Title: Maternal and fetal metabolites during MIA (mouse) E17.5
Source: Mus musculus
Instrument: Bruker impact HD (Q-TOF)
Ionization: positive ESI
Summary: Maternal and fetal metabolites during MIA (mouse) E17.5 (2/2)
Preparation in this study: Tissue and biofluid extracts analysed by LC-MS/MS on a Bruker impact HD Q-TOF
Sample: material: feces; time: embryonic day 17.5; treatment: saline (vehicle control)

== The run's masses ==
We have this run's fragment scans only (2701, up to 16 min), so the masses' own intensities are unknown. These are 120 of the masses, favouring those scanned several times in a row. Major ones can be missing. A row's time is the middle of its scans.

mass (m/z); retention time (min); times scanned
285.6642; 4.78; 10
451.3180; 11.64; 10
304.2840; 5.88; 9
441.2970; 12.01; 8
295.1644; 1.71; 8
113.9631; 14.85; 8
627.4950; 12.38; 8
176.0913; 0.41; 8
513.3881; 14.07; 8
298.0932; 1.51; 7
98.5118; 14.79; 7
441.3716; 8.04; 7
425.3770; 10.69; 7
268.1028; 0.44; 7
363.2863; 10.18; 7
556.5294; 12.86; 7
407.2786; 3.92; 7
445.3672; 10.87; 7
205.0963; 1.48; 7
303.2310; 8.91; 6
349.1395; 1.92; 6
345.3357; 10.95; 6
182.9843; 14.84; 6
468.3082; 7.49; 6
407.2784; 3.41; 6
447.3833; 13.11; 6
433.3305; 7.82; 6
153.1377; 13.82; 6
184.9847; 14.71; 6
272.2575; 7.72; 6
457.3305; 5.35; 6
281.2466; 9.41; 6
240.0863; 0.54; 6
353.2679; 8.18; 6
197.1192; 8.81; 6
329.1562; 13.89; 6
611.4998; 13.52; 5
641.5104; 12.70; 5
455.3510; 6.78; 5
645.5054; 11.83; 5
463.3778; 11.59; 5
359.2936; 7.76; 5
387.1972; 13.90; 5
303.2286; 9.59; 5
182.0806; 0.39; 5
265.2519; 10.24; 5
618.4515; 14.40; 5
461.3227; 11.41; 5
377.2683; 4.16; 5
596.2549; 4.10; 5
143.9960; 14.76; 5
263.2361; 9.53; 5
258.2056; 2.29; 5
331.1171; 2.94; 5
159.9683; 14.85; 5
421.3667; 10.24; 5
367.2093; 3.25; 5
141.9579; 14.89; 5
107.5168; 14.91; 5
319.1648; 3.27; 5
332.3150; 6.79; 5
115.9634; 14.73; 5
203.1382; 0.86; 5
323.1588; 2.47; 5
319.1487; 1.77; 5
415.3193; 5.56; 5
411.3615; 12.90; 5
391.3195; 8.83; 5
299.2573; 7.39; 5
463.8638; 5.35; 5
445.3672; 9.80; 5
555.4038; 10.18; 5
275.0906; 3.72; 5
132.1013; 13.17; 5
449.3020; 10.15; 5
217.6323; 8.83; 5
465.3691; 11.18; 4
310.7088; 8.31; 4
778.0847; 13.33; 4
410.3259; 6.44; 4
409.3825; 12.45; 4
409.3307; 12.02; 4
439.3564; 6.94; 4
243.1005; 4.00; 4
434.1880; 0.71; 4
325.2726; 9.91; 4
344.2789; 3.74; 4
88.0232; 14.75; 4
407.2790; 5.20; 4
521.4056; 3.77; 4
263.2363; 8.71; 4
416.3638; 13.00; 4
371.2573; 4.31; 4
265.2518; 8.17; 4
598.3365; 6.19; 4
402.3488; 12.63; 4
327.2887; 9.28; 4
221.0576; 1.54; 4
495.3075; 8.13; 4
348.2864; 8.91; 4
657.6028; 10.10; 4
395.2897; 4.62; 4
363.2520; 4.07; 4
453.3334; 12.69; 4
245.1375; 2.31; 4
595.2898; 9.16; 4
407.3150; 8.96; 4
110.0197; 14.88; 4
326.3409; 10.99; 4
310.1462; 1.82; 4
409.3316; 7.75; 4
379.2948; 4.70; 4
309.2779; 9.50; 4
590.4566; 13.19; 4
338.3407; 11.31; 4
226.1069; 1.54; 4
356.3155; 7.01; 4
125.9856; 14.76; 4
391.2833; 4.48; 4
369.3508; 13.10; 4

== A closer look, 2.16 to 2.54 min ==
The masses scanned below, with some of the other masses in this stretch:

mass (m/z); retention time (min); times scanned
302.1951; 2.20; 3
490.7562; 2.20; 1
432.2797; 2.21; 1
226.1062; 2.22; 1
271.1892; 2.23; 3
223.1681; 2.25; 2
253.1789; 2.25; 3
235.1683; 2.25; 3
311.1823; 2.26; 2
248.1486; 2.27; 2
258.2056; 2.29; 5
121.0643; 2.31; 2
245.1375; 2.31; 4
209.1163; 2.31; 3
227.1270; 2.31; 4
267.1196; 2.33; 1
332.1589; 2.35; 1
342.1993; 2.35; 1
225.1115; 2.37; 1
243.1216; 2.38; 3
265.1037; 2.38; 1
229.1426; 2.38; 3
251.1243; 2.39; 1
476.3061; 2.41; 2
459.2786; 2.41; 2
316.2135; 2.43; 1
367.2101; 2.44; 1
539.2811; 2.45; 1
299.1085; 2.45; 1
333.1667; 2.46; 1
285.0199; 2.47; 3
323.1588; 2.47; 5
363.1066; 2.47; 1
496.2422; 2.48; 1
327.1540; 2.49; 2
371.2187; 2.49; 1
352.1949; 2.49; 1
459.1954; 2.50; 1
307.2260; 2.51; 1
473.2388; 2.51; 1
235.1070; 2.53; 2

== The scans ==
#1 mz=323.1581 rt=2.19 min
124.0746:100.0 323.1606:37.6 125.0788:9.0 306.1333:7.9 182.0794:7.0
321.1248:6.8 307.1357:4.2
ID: Ion formula probably C16H23N2O5+. Confidence 0.81.
Fragment ions:
323.1606 precursor
306.1333 C16H20NO5+ (NH3 lost)
182.0794 C9H12NO3+ (C7H11NO2 lost)
124.0746 C7H10NO+ (C9H13NO4 lost)

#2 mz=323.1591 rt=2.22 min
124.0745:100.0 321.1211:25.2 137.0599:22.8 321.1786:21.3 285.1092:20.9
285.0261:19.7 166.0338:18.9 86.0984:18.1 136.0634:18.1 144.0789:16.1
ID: Ion formula probably C16H23N2O5+. A better scan would help confirm this.

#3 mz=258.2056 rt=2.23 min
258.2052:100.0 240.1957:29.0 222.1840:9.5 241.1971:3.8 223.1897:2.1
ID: Ion C14H28NO3+, likely [M+H]+ of C14H27NO3; structure open. A better scan would help confirm this. Confidence 0.75.
Fragment ions:
258.2052 precursor
240.1957 C14H26NO2+ (H2O lost)
222.1840 C14H24NO+ (2 H2O lost)

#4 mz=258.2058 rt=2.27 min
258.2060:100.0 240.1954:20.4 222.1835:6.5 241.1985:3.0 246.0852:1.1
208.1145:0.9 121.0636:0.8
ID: Ion C14H28NO3+, likely [M+H]+ of C14H27NO3; structure open. A better scan would help confirm this. Confidence 0.79.
Fragment ions:
258.2060 precursor
240.1954 C14H26NO2+ (H2O lost)
222.1835 C14H24NO+ (2 H2O lost)
121.0636 C8H9O+

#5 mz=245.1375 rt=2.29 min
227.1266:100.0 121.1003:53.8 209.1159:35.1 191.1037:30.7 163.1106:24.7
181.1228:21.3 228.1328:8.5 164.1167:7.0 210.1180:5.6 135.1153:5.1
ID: Ion C12H21O5+, likely [M+H]+ of C12H20O5; structure open. Confidence 0.96.
Fragment ions:
227.1266 C12H19O4+ (H2O lost)
209.1159 C12H17O3+ (2 H2O lost)
163.1106 C11H15O+
135.1153 C10H15+ (C2H6O5 lost)
121.1003 C9H13+ (C3H8O5 lost)

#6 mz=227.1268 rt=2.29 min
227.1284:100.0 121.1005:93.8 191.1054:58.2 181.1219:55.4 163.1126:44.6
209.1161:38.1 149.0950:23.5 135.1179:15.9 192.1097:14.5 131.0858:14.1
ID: Elutes with scan 5, and together they fit one molecule, C12H20O5, as [M+H]+ there and [M+H-H2O]+ here. The ion is then C12H19O4+.
Ranked candidates for C12H18O4 [M+H]+:
0.12 O=C(O)CC1CCC2C(CC(=O)O)CCC12
0.06 2-[3-(carboxymethyl)-2-bicyclo[2.2.2]octanyl]acetic acid, O=C(O)CC1C2CCC(CC2)C1CC(=O)O
0.82 none of these
Fragment ions:
227.1284 precursor
209.1161 C12H17O3+ (H2O lost)
191.1054 C12H15O2+ (2 H2O lost)
181.1219 C11H17O2+ (CH2O2 lost)
149.0950 C10H13O+ (C2H6O3 lost)
131.0858 C10H11+
121.1005 C9H13+ (C3H6O4 lost)

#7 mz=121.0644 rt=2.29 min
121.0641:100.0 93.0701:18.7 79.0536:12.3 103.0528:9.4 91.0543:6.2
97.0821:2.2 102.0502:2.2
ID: The ion is C8H9O+. Confidence 1.00. Likely class: Benzene and substituted derivatives.
Fragment ions:
121.0641 precursor
103.0528 C8H7+ (H2O lost)
93.0701 C7H9+ (CO lost)
91.0543 C7H7+ (CH2O lost)
79.0536 C6H7+ (C2H2O lost)

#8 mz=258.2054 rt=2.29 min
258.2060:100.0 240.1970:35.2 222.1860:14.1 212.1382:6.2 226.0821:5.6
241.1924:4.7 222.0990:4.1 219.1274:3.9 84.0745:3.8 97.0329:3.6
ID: Ion formula probably C14H28NO3+. A better scan would help confirm this.

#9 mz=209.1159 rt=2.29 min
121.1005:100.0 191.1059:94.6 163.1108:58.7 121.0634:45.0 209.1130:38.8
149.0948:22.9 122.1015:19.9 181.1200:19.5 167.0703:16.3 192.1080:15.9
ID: Comes out with scan 5, and the two masses fit one molecule, C12H20O5, as [M+H]+ there and [M+H-2H2O]+ here. So this ion is probably C12H17O3+.
Fragment ions:
191.1059 C12H15O2+ (H2O lost)
167.0703 C9H11O3+ (C3H6 lost)
163.1108 C11H15O+ (CH2O2 lost)
149.0948 C10H13O+ (C2H4O2 lost)
121.1005 C9H13+ (C3H4O3 lost)
121.0634 C8H9O+ (C4H8O2 lost)

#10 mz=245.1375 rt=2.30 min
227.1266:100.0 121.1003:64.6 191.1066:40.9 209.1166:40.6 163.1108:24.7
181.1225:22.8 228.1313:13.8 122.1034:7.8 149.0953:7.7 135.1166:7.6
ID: Ion C12H21O5+, likely [M+H]+ of C12H20O5; structure open. Confidence 0.97.
Fragment ions:
227.1266 C12H19O4+ (H2O lost)
209.1166 C12H17O3+ (2 H2O lost)
191.1066 C12H15O2+ (3 H2O lost)
181.1225 C11H17O2+ (CH2O2 + H2O lost)
163.1108 C11H15O+
149.0953 C10H13O+
135.1166 C10H15+ (C2H6O5 lost)
121.1003 C9H13+ (C3H8O5 lost)

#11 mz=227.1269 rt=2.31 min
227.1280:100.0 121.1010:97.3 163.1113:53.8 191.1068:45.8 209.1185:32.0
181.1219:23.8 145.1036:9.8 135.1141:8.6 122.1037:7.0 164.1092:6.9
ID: Appears at about the same time as scan 5, and the two masses fit one molecule, C12H20O5, as [M+H]+ there and [M+H-H2O]+ here. The ion is then C12H19O4+.
Ranked candidates for C12H18O4 [M+H]+:
0.12 3,7-Dimethyl-2E,6E-decadien-1,10-dioic acid, CC(=CC(=O)O)CCC=C(C)CCC(=O)O
0.03 3,7-dimethyldeca-2,7-dienedioic acid, CC(=CCC(=O)O)CCCC(C)=CC(=O)O
0.85 none of these
Fragment ions:
227.1280 precursor
191.1068 C12H15O2+ (2 H2O lost)
181.1219 C11H17O2+ (CH2O2 lost)
163.1113 C11H15O+ (CH2O2 + H2O lost)
121.1010 C9H13+ (C3H6O4 lost)

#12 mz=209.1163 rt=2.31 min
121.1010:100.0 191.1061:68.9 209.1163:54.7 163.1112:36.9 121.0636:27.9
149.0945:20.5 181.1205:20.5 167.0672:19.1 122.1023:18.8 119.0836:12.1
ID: Comes out with scan 5, and the two masses fit one molecule, C12H20O5, as [M+H]+ there and [M+H-2H2O]+ here. The ion is then C12H17O3+.
Fragment ions:
209.1163 precursor
191.1061 C12H15O2+ (H2O lost)
181.1205 C11H17O2+ (CO lost)
163.1112 C11H15O+ (CH2O2 lost)
149.0945 C10H13O+ (C2H4O2 lost)
121.1010 C9H13+ (C3H4O3 lost)
121.0636 C8H9O+ (C4H8O2 lost)

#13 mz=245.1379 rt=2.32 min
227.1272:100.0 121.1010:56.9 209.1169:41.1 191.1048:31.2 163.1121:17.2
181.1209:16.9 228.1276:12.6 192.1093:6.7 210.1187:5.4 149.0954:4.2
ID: Ion C12H21O5+, likely [M+H]+ of C12H20O5; structure open. Confidence 0.96.
Fragment ions:
227.1272 C12H19O4+ (H2O lost)
209.1169 C12H17O3+ (2 H2O lost)
191.1048 C12H15O2+ (3 H2O lost)
181.1209 C11H17O2+ (CH2O2 + H2O lost)
163.1121 C11H15O+
149.0954 C10H13O+
121.1010 C9H13+ (C3H8O5 lost)

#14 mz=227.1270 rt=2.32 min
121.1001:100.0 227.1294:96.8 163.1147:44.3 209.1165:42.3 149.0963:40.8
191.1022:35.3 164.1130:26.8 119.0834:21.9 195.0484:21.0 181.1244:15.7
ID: Elutes with scan 5, and the two masses fit one molecule, C12H20O5, as [M+H]+ there and [M+H-H2O]+ here. From this scan alone: Precursor loses H2O to 209.1165. Low-mass fragments fit 149.0963 C10H13O+, 121.1001 C9H13+.

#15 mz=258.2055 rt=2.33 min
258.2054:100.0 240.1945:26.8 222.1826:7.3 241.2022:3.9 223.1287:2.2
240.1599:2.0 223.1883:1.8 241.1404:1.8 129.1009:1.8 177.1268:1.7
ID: Ion C14H28NO3+, likely [M+H]+ of C14H27NO3; structure open. Confidence 0.83.
Fragment ions:
258.2054 precursor
240.1945 C14H26NO2+ (H2O lost)
222.1826 C14H24NO+ (2 H2O lost)
177.1268 C12H17O+

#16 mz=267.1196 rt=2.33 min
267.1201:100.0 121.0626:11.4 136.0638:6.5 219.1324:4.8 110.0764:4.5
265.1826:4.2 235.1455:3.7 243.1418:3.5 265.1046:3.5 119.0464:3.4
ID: Appears at about the same time as scan 5, and together they fit one molecule, C12H20O5, as [M+H]+ there and [M+Na]+ here. That would make the ion C12H20NaO5+.

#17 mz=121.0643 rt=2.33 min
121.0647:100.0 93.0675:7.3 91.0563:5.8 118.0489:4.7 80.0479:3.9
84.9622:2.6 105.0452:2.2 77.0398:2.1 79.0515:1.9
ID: The ion is C8H9O+.

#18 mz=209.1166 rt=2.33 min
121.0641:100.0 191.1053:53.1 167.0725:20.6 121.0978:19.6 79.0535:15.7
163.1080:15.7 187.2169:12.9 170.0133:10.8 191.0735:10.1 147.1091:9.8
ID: Appears at about the same time as scan 5, and together they fit one molecule, C12H20O5, as [M+H]+ there and [M+H-2H2O]+ here. The ion is then C12H17O3+.
Fragment ions:
191.1053 C12H15O2+ (H2O lost)
121.0641 C8H9O+ (C4H8O2 lost)
79.0535 C6H7+ (C6H10O3 lost)

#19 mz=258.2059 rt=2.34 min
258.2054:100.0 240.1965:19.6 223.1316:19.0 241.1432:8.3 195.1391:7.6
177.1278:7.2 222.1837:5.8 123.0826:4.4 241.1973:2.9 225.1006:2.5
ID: Ion C14H28NO3+, likely [M+H]+ of C14H27NO3; structure open.

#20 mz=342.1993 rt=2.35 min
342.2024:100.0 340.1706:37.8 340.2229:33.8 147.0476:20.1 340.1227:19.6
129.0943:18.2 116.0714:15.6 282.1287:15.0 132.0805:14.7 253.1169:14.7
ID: Low-mass fragments fit 132.0805 C9H10N+.

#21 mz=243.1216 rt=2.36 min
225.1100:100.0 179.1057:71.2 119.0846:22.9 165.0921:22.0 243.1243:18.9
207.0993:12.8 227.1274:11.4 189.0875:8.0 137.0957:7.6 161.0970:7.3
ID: Ion C12H19O5+, likely [M+H]+ of C12H18O5; structure open. Confidence 0.96.
Ranked candidates for C12H18O5 [M+H]+:
0.10 O=C(O)CCC12CCCCC1(O)OC(=O)CC2
0.09 O=C(O)CCC1(CCC(=O)O)CCCCC1=O
0.07 O=C(O)CCCCC1C(=O)CCC1CC(=O)O (in silico)
0.05 CC1CCC(CC(=O)O)C(CCC(=O)O)C1=O
0.04 3-[3-(2-carboxyethyl)-2-oxocyclohexyl]propanoic acid, O=C(O)CCC1CCCC(CCC(=O)O)C1=O
0.65 none of these
Fragment ions:
243.1243 precursor
225.1100 C12H17O4+ (H2O lost)
207.0993 C12H15O3+ (2 H2O lost)
179.1057 C11H15O2+ (CH2O2 + H2O lost)
137.0957 C9H13O+ (C3H6O4 lost)
119.0846 C9H11+ (C3H8O5 lost)

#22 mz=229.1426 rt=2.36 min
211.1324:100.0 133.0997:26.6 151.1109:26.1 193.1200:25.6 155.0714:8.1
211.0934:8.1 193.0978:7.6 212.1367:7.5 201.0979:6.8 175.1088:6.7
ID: Ion formula probably C12H21O4+. A better scan would help confirm this. Confidence 0.80.
Fragment ions:
211.1324 C12H19O3+ (H2O lost)
151.1109 C10H15O+ (C2H6O3 lost)
133.0997 C10H13+

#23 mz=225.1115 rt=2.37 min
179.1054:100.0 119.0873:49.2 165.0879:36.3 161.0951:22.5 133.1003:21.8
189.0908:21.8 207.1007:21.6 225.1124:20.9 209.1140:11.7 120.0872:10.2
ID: Appears at about the same time as scan 21, and the two masses fit one molecule, C12H18O5, as [M+H]+ there and [M+H-H2O]+ here. The ion is then C12H17O4+.
Fragment ions:
225.1124 precursor
207.1007 C12H15O3+ (H2O lost)
189.0908 C12H13O2+ (2 H2O lost)
179.1054 C11H15O2+ (CH2O2 lost)
161.0951 C11H13O+ (CH2O2 + H2O lost)
133.1003 C10H13+ (C2H4O4 lost)

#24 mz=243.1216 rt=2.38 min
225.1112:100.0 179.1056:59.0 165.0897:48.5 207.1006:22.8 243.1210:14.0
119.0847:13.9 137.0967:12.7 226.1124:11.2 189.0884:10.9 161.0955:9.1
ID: Ion C12H19O5+, likely [M+H]+ of C12H18O5; structure open. Confidence 0.96.
Ranked candidates for C12H18O5 [M+H]+:
0.10 O=C(O)CCC12CCCCC1(O)OC(=O)CC2
0.09 O=C(O)CCC1(CCC(=O)O)CCCCC1=O
0.07 O=C(O)CCCCC1C(=O)CCC1CC(=O)O (in silico)
0.05 CC1CCC(CC(=O)O)C(CCC(=O)O)C1=O
0.04 3-[3-(2-carboxyethyl)-2-oxocyclohexyl]propanoic acid, O=C(O)CCC1CCCC(CCC(=O)O)C1=O
0.65 none of these
Fragment ions:
243.1210 precursor
225.1112 C12H17O4+ (H2O lost)
207.1006 C12H15O3+ (2 H2O lost)
179.1056 C11H15O2+ (CH2O2 + H2O lost)
165.0897 C10H13O2+ (C2H6O3 lost)
161.0955 C11H13O+
119.0847 C9H11+ (C3H8O5 lost)

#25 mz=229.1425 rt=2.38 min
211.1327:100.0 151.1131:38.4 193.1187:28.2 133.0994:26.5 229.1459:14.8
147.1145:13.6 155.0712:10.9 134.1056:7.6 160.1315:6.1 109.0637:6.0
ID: Ion formula probably C12H21O4+. A better scan would help confirm this.

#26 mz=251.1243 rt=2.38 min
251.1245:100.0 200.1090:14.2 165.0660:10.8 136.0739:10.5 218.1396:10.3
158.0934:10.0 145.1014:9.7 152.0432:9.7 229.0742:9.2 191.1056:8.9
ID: Ion formula probably C12H20NaO4+. This ion alone may not settle the call.

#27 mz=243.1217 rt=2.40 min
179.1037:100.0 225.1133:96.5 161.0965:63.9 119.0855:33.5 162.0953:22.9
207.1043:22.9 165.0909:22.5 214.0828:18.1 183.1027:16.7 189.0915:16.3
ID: Ion formula probably C12H19O5+.

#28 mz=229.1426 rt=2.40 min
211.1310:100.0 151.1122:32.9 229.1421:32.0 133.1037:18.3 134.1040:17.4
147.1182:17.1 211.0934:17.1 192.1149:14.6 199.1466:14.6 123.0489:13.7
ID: Ion formula probably C12H21O4+.

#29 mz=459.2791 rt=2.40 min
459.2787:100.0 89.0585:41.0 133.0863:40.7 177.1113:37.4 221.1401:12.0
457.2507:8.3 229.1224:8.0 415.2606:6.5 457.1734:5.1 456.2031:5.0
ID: [M+H]+ of C20H42O11, probably decaethylene glycol, OCCOCCOCCOCCOCCOCCOCCOCCOCCOCCO. Confidence 0.83. Likely class: Organooxygen compounds.
Ranked candidates for C20H42O11 [M+H]+:
0.83 decaethylene glycol, OCCOCCOCCOCCOCCOCCOCCOCCOCCOCCO
0.17 none of these
Fragment ions:
459.2787 precursor
229.1224 C15H17O2+
177.1113 C8H17O4+ (*CCOCCOCCOCCO)
133.0863 C6H13O3+ (*CCOCCOCCO)
89.0585 C4H9O2+ (*CCOCCO)

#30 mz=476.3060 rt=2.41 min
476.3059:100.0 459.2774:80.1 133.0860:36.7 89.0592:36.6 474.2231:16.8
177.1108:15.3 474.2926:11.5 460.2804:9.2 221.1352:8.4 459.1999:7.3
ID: Elutes with scan 29, and the two masses fit one molecule, C20H42O11, as [M+H]+ there and [M+NH4]+ here. [M+NH4]+ of C20H42O11: decaethylene glycol, OCCOCCOCCOCCOCCOCCOCCOCCOCCOCCO. Confidence 1.00.
Ranked candidates for C20H42O11 [M+NH4]+:
1.00 decaethylene glycol, OCCOCCOCCOCCOCCOCCOCCOCCOCCOCCO
0.00 none of these
Fragment ions:
476.3059 precursor
459.2774 C20H43O11+ (NH3 lost)
177.1108 C8H17O4+ (*CCOCCOCCOCCO)
133.0860 C6H13O3+ (*CCOCCOCCO)
89.0592 C4H9O2+ (*CCOCCO)

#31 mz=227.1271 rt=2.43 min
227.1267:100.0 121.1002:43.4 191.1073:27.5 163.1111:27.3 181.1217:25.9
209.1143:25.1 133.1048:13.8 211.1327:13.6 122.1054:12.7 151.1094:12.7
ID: Comes out with scan 5, and the two masses fit one molecule, C12H20O5, as [M+H]+ there and [M+H-H2O]+ here. From this scan alone: Precursor loses CH2O2 to 181.1217, CH2O2 + H2O to 163.1111. Low-mass fragments fit 121.1002 C9H13+.

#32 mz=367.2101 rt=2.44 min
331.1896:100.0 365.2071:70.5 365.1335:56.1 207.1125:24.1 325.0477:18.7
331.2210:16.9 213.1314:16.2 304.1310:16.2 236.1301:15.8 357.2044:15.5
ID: Ion formula probably C20H31O6+. Much of the strong signal is not assigned to this ion.

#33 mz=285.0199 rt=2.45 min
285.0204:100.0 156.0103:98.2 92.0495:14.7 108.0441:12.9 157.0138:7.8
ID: Tentatively Sulfachloropyridazine, Nc1ccc(S(=O)(=O)Nc2ccc(Cl)nn2)cc1 (C10H9ClN4O2S, [M+H]+). Confidence 0.57. Likely class: Benzene and substituted derivatives.
Ranked candidates for C10H9ClN4O2S [M+H]+:
0.57 Sulfachloropyridazine, Nc1ccc(S(=O)(=O)Nc2ccc(Cl)nn2)cc1
0.04 Sulfaclozine, Nc1ccc(S(=O)(=O)Nc2cncc(Cl)n2)cc1
0.39 none of these
Fragment ions:
285.0204 precursor
156.0103 C6H6NO2S+ (C4H4ClN3 lost)
108.0441 C6H6NO+ (C4H4ClN3OS lost)
92.0495 C6H6N+ (C4H4ClN3O2S lost)

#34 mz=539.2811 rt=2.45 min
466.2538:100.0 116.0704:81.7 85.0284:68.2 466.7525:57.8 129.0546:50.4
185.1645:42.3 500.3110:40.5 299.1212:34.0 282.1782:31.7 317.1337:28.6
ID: Low-mass fragments fit 129.0546 C6H9O3+, 116.0704 C5H10NO2+, 85.0284 C4H5O2+.

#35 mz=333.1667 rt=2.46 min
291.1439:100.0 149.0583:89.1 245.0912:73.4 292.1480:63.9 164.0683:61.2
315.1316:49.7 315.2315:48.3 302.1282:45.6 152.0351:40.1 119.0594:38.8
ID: Low-mass fragments fit 119.0594 C7H7N2+. Candidate ion formulas, none certain: C15H21N6O3+ 0.11.

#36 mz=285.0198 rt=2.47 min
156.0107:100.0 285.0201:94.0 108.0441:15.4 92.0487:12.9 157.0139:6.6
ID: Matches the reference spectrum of Sulfachloropyridazine. Formula C10H9ClN4O2S, ion [M+H]+, structure Nc1ccc(S(=O)(=O)Nc2ccc(Cl)nn2)cc1. The spectrum does not separate it from Sulfaclozine (Nc1ccc(S(=O)(=O)Nc2cncc(Cl)n2)cc1). (Benzenoids > Benzene and substituted derivatives).
Fragment ions:
285.0201 precursor
156.0107 C6H6NO2S+ (C4H4ClN3 lost)
108.0441 C6H6NO+ (C4H4ClN3OS lost)
92.0487 C6H6N+ (C4H4ClN3O2S lost)

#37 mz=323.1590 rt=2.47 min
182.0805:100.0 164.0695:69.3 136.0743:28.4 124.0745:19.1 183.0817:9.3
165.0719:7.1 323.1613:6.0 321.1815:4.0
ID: Ion formula probably C16H23N2O5+. Confidence 0.51.
Fragment ions:
323.1613 precursor
182.0805 C9H12NO3+ (C7H11NO2 lost)
164.0695 C9H10NO2+ (C7H13NO3 lost)
136.0743 C8H10NO+ (C8H13NO4 lost)
124.0745 C7H10NO+ (C9H13NO4 lost)

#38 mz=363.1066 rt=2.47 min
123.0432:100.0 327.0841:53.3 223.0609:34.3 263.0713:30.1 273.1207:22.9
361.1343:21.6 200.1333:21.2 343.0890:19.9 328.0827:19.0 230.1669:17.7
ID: Ion formula probably C18H19O8+.

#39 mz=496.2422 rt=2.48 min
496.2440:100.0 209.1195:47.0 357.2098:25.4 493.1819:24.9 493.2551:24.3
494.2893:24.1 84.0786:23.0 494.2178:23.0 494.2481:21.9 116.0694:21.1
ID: Low-mass fragments fit 116.0694 C5H10NO2+.

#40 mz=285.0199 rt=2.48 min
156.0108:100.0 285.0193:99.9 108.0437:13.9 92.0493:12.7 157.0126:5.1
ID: C10H9ClN4O2S, seen as [M+H]+. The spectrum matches Sulfachloropyridazine, Nc1ccc(S(=O)(=O)Nc2ccc(Cl)nn2)cc1 (MSI level 2). The spectrum does not separate it from Sulfaclozine (Nc1ccc(S(=O)(=O)Nc2cncc(Cl)n2)cc1). (Benzenoids > Benzene and substituted derivatives).
Fragment ions:
285.0193 precursor
156.0108 C6H6NO2S+ (C4H4ClN3 lost)
108.0437 C6H6NO+ (C4H4ClN3OS lost)
92.0493 C6H6N+ (C4H4ClN3O2S lost)

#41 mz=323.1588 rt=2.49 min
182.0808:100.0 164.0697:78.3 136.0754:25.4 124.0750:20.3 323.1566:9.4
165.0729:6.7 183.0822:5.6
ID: Ion formula probably C16H23N2O5+. Confidence 0.51.
Fragment ions:
323.1566 precursor
182.0808 C9H12NO3+ (C7H11NO2 lost)
164.0697 C9H10NO2+ (C7H13NO3 lost)
136.0754 C8H10NO+ (C8H13NO4 lost)
124.0750 C7H10NO+ (C9H13NO4 lost)

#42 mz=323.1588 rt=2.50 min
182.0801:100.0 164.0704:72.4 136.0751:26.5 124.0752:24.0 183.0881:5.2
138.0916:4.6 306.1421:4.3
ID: Ion formula probably C16H23N2O5+. Confidence 0.51.
Fragment ions:
182.0801 C9H12NO3+ (C7H11NO2 lost)
164.0704 C9H10NO2+ (C7H13NO3 lost)
138.0916 C8H12NO+ (C8H11NO4 lost)
136.0751 C8H10NO+ (C8H13NO4 lost)
124.0752 C7H10NO+ (C9H13NO4 lost)

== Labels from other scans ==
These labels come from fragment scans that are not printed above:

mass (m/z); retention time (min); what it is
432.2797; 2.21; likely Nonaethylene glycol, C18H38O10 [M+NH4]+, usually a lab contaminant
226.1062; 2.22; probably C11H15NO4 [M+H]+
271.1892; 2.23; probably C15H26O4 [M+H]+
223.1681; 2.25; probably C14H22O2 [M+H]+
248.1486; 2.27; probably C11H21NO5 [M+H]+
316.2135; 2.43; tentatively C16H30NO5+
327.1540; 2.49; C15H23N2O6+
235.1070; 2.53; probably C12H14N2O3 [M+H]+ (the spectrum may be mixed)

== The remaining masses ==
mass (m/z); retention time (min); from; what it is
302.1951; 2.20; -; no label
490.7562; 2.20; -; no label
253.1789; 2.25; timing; probably [M+H-H2O]+ of the molecule that gives 271.1892 (C15H26O4)
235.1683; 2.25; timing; probably [M+H-2H2O]+ of the molecule that gives 271.1892 (C15H26O4)
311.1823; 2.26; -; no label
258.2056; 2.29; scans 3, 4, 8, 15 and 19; probably C14H27NO3 [M+H]+
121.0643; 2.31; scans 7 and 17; C8H9O+
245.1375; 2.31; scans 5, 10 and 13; probably C12H20O5 [M+H]+
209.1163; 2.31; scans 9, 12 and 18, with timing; probably [M+H-2H2O]+ of the molecule that gives 245.1375 (C12H20O5)
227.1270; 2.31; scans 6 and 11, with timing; probably [M+H-H2O]+ of the molecule that gives 245.1375 (C12H20O5)
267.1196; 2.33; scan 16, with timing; probably [M+Na]+ of the molecule that gives 245.1375 (C12H20O5)
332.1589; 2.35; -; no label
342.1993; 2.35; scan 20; no label
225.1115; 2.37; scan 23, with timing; probably [M+H-H2O]+ of the molecule that gives 243.1216 (C12H18O5)
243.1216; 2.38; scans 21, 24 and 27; probably C12H18O5 [M+H]+
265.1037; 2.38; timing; probably [M+Na]+ of the molecule that gives 243.1216 (C12H18O5)
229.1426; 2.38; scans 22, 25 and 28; tentatively C12H21O4+
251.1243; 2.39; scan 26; tentatively C12H20NaO4+
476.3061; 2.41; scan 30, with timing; probably [M+NH4]+ of the molecule that gives 459.2786 (likely decaethylene glycol), usually a lab contaminant
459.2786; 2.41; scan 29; likely decaethylene glycol, C20H42O11 [M+H]+, usually a lab contaminant
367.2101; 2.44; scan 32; tentatively C20H31O6+ (the spectrum may be mixed)
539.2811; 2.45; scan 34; no label
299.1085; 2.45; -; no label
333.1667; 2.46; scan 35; no label
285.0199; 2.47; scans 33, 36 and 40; putatively Sulfachloropyridazine or an isomer, C10H9ClN4O2S [M+H]+, often an added standard
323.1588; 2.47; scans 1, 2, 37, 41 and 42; tentatively C16H23N2O5+
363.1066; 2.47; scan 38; tentatively C18H19O8+
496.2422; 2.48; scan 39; no label
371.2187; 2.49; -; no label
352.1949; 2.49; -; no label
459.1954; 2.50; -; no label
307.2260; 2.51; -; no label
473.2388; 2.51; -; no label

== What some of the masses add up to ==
- At 2.23 min, 3 masses probably come from one molecule, C15H26O4: 271.1892 [M+H]+, 253.1789 [M+H-H2O]+ and 235.1683 [M+H-2H2O]+.
- At 2.31 min, 4 masses probably come from one molecule, C12H20O5: 245.1375 [M+H]+, 267.1196 [M+Na]+, 227.1270 [M+H-H2O]+ and 209.1163 [M+H-2H2O]+.
- At 2.38 min, 3 masses probably come from one molecule, C12H18O5: 243.1216 [M+H]+, 265.1037 [M+Na]+ and 225.1115 [M+H-H2O]+.
- At 2.41 min, 2 masses probably come from one molecule, likely decaethylene glycol (C20H42O11), usually a lab contaminant: 459.2786 [M+H]+ and 476.3061 [M+NH4]+.